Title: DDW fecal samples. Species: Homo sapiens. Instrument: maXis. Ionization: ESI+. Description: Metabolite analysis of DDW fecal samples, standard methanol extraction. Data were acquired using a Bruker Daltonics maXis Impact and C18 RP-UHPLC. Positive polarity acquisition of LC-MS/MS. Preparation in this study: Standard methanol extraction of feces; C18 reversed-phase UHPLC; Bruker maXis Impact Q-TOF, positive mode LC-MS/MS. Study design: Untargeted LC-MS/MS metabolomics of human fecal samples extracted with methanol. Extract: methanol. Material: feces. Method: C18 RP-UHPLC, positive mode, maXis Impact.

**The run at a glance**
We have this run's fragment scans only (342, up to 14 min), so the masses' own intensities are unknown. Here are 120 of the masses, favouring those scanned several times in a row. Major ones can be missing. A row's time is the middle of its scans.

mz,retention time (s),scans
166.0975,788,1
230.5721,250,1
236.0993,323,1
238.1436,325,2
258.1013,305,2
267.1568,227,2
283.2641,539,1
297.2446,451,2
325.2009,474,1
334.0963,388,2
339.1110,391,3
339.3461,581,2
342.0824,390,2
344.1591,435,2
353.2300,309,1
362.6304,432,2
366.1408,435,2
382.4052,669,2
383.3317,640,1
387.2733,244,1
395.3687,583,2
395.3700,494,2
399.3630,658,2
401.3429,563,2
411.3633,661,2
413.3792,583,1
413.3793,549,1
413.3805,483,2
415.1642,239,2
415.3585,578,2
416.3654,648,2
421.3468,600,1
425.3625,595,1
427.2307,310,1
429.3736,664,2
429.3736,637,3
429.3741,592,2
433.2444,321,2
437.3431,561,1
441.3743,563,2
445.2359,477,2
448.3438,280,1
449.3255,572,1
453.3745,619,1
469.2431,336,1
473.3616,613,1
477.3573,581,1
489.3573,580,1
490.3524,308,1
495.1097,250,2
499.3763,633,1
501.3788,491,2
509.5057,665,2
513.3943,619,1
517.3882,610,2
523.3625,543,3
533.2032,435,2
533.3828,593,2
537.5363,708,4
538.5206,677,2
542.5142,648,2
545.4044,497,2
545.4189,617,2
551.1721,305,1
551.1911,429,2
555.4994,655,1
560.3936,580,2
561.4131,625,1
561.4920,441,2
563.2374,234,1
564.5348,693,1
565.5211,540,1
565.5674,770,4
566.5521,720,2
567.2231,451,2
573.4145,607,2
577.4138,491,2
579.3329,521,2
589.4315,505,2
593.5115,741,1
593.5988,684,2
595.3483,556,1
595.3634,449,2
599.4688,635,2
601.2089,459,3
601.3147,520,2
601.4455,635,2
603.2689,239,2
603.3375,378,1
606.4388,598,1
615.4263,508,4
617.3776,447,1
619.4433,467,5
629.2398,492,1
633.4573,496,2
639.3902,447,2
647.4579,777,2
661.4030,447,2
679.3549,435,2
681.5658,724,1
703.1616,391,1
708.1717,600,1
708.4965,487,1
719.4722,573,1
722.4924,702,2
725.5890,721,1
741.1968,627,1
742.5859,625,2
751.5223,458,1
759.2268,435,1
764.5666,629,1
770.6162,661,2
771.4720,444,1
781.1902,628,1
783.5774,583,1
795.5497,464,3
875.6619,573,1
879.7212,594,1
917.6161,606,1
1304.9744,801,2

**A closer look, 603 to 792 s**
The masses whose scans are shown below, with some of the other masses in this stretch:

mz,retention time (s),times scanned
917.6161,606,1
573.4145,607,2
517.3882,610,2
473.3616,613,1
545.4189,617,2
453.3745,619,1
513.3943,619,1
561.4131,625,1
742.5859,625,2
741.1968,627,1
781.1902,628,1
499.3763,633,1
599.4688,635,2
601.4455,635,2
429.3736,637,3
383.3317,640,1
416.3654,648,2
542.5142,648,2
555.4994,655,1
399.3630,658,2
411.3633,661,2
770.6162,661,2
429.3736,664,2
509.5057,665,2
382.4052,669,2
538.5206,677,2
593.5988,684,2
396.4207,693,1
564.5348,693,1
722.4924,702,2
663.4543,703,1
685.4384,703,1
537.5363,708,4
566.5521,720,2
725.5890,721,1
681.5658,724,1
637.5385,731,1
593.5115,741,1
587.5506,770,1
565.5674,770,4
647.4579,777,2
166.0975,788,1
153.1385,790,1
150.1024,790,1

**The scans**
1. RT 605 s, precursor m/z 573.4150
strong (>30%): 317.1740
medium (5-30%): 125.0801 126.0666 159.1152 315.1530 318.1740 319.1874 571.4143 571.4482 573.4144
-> C33H58NaO6+; most likely C33H58O6 as [M+Na]+. No structure assigned. Confidence 0.88.
Fragment ions: 317.1740 = C17H26NaO4+; 319.1874 = C17H28NaO4+; 573.4144 = precursor

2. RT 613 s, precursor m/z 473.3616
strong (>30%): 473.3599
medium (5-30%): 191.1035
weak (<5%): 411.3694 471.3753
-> Ion formula probably C28H50NaO4+. Confidence 0.59.
Fragment ions: 191.1035 = C10H16NaO2+; 473.3599 = precursor

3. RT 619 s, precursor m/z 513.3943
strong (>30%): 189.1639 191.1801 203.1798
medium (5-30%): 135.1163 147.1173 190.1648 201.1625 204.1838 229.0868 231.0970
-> Ion formula C33H53O4+; adduct and structure open. Confidence 1.00. Class: Prenol lipids.
Fragment ions: 135.1163 = C10H15+; 147.1173 = C11H15+; 189.1639 = C14H21+; 191.1801 = C14H23+; 201.1625 = C15H21+; 203.1798 = C15H23+; 229.0868 = C14H13O3+

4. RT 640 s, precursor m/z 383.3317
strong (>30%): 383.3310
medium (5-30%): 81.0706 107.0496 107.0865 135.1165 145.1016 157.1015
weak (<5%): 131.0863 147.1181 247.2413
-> Ion formula C27H43O+; adduct and structure open. Confidence 1.00. Class: Steroids and steroid derivatives.
Fragment ions: 81.0706 = C6H9+; 107.0496 = C7H7O+; 107.0865 = C8H11+; 131.0863 = C10H11+; 135.1165 = C10H15+; 145.1016 = C11H13+; 157.1015 = C12H13+; 247.2413 = C18H31+ (C9H12O lost); 383.3310 = precursor
Structure candidates, most likely first: CC(C)CCCC(C)C1CCC2C3=CC=C4CC(O)C=CC4(C)C3CCC21C as [M+H]+ (14%); 3,5-cholestadien-7-one, CC(C)CCCC(C)C1CCC2C3C(=O)C=C4C=CCCC4(C)C3CCC12C as [M+H]+ (11%); alfacalcidol, C=C1C(=CC=C2CCCC3(C)C2CCC3C(C)CCCC(C)C)CC(O)CC1O as [M+H-H2O]+ (7%); CC(C)CCCC(C)C1CCC2C3CC(=O)C4=CC=CCC4(C)C3CCC12C as [M+H]+ (4%); something else (64%)

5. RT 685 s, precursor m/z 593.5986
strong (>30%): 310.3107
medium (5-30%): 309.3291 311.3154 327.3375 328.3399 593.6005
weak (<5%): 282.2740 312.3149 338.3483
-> Likely CCCCCCCCCCCCCCCCCC(=O)NCCNC(=O)CCCCCCCCCCCCCCCCC or a close isomer (C38H76N2O2, [M+H]+). Confidence 0.75. Class: Fatty Acyls.
Fragment ions: 310.3107 = C20H40NO+; 327.3375 = C20H43N2O+; 593.6005 = precursor

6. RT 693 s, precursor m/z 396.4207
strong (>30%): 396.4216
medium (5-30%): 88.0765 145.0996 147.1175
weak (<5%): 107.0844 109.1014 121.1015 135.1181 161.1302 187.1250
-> Ion formula probably C26H54NO+.

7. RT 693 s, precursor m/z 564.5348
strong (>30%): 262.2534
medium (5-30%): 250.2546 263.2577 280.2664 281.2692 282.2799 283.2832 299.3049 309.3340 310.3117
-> A weak lead: Cer 36:2;O2, C36H69NO3, [M+H]+. This scan alone may not settle the call. Confidence 0.53.
Fragment ions: 250.2546 = C17H32N+; 262.2534 = C18H32N+; 282.2799 = C18H36NO+; 310.3117 = C20H40NO+

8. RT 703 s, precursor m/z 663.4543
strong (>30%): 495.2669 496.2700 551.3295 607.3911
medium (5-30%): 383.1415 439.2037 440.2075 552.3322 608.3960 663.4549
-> Neutral formula C42H63O4P ([M+H]+); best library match Tris(2,4-di-tert-butylphenyl)phosphate, SMILES CC(C)(C)c1ccc(OP(=O)(Oc2ccc(C(C)(C)C)cc2C(C)(C)C)Oc2ccc(C(C)(C)C)cc2C(C)(C)C)c(C(C)(C)C)c1.
Fragment ions: 383.1415 = C22H24O4P+; 439.2037 = C26H32O4P+; 495.2669 = C30H40O4P+ (C12H24 lost); 551.3295 = C34H48O4P+ (C8H16 lost); 607.3911 = C38H56O4P+ (C4H8 lost); 663.4549 = precursor

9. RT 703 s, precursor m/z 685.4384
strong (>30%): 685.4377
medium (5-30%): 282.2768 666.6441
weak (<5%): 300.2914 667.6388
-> Elutes with scan 8, and the two masses fit one molecule, C42H63O4P, as [M+H]+ there and [M+Na]+ here. So this ion is probably C42H63NaO4P+.

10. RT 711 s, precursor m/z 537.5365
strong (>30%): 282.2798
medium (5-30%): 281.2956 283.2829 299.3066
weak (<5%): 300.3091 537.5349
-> [M+H]+ of C34H68N2O2; a weak lead is N-[2-(hexadecanoylamino)ethyl]hexadecanamide, CCCCCCCCCCCCCCCC(=O)NCCNC(=O)CCCCCCCCCCCCCCC or something close to it. Confidence 0.68.
Fragment ions: 281.2956 = C18H37N2+; 282.2798 = C18H36NO+; 299.3066 = C18H39N2O+; 537.5349 = precursor

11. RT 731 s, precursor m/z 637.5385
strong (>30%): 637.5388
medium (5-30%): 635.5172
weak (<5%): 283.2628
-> Ion formula probably C37H74NaO6+. Another ion of the same compound would help confirm this.

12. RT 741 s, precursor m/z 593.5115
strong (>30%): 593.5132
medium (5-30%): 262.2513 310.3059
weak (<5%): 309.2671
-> Ion formula C35H70NaO5+; adduct and structure open. Another ion of the same compound would help confirm this.

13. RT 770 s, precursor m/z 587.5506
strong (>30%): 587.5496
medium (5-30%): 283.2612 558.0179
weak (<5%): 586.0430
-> Ion formula C36H72N2NaO2+; adduct and structure open. Another ion of the same compound would help confirm this.

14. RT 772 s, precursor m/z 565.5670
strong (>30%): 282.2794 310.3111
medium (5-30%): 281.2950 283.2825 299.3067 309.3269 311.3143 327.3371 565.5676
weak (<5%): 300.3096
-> Likely N-[2-(hexadecanoylamino)ethyl]octadecanamide, CCCCCCCCCCCCCCCCCC(=O)NCCNC(=O)CCCCCCCCCCCCCCC or a close isomer (C36H72N2O2, [M+H]+). Confidence 0.73. Class: Fatty Acyls.
Fragment ions: 281.2950 = C18H37N2+; 282.2794 = C18H36NO+; 299.3067 = C18H39N2O+; 309.3269 = C20H41N2+; 310.3111 = C20H40NO+; 327.3371 = C20H43N2O+; 565.5676 = precursor

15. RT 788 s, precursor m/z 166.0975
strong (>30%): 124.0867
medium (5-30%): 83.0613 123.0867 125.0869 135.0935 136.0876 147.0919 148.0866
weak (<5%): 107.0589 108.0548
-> C8H12N3O+; most likely C8H11N3O as [M+H]+. No structure assigned. Confidence 0.87.
Fragment ions: 83.0613 = C4H7N2+ (C4H5NO lost); 108.0548 = C5H6N3+ (C3H6O lost); 124.0867 = C6H10N3+ (C2H2O lost); 136.0876 = C7H10N3+ (CH2O lost); 148.0866 = C8H10N3+ (H2O lost)

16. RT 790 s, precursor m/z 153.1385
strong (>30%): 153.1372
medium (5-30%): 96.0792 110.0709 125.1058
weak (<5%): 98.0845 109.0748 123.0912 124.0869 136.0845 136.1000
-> Ion formula C9H17N2+; adduct and structure open. This scan alone may not settle the call.

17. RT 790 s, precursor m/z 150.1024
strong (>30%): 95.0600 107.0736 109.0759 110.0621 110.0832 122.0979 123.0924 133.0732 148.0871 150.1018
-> Ion formula C8H12N3+; adduct and structure open. Confidence 0.95.
Fragment ions: 95.0600 = C5H7N2+ (C3H5N lost); 107.0736 = C7H9N+•; 109.0759 = C6H9N2+ (C2H3N lost); 123.0924 = C7H11N2+ (HCN lost); 150.1018 = precursor

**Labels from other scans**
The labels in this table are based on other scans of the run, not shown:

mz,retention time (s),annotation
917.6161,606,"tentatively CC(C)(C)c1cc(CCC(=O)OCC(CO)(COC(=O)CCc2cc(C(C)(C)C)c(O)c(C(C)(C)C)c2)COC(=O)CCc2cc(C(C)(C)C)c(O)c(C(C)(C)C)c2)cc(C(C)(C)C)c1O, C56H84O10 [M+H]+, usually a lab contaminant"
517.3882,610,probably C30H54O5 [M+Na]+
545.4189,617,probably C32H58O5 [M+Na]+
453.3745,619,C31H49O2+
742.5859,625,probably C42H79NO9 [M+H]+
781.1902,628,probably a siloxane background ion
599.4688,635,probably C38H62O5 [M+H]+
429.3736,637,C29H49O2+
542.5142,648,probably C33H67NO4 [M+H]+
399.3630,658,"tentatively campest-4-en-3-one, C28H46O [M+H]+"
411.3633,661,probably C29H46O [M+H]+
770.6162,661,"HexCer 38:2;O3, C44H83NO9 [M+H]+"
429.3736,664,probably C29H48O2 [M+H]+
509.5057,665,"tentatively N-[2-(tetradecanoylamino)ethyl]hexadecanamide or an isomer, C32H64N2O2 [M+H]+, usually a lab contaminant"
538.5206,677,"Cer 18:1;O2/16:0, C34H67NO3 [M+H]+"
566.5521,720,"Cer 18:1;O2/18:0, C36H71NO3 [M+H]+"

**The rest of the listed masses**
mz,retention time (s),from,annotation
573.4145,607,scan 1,probably C33H58O6 [M+Na]+
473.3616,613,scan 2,tentatively C28H50NaO4+
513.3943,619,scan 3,C33H53O4+
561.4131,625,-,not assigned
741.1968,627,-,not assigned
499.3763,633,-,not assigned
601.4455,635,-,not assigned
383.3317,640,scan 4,C27H43O+
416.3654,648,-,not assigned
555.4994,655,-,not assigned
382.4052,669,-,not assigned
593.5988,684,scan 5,"likely CCCCCCCCCCCCCCCCCC(=O)NCCNC(=O)CCCCCCCCCCCCCCCCC or an isomer, C38H76N2O2 [M+H]+, usually a lab contaminant"
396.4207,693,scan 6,tentatively C26H54NO+
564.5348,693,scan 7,"tentatively Cer 36:2;O2, C36H69NO3 [M+H]+"
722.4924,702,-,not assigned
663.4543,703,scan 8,"putatively Tris(2,4-di-tert-butylphenyl)phosphate, C42H63O4P [M+H]+, usually a lab contaminant"
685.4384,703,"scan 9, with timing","probably [M+Na]+ of the molecule that gives 663.4543 (putatively Tris(2,4-di-tert-butylphenyl)phosphate), usually a lab contaminant"
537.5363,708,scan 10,"tentatively N-[2-(hexadecanoylamino)ethyl]hexadecanamide or an isomer, C34H68N2O2 [M+H]+, usually a lab contaminant"
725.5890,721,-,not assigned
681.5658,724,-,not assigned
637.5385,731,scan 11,tentatively C37H74NaO6+
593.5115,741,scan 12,probably C35H70NaO5+
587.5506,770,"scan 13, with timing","probably [M+Na]+ of the molecule that gives 565.5674 (likely N-[2-(hexadecanoylamino)ethyl]octadecanamide or an isomer), usually a lab contaminant"
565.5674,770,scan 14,"likely N-[2-(hexadecanoylamino)ethyl]octadecanamide or an isomer, C36H72N2O2 [M+H]+, usually a lab contaminant"
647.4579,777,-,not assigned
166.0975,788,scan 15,probably C8H11N3O [M+H]+
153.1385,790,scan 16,probably C9H17N2+
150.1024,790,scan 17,C8H12N3+

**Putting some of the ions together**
- At 703 s, 2 masses probably come from one molecule, putatively Tris(2,4-di-tert-butylphenyl)phosphate (C42H63O4P), usually a lab contaminant: 663.4543 [M+H]+ and 685.4384 [M+Na]+.
- At 770 s, 2 masses probably come from one molecule, likely N-[2-(hexadecanoylamino)ethyl]octadecanamide or an isomer (C36H72N2O2), usually a lab contaminant: 565.5674 [M+H]+ and 587.5506 [M+Na]+.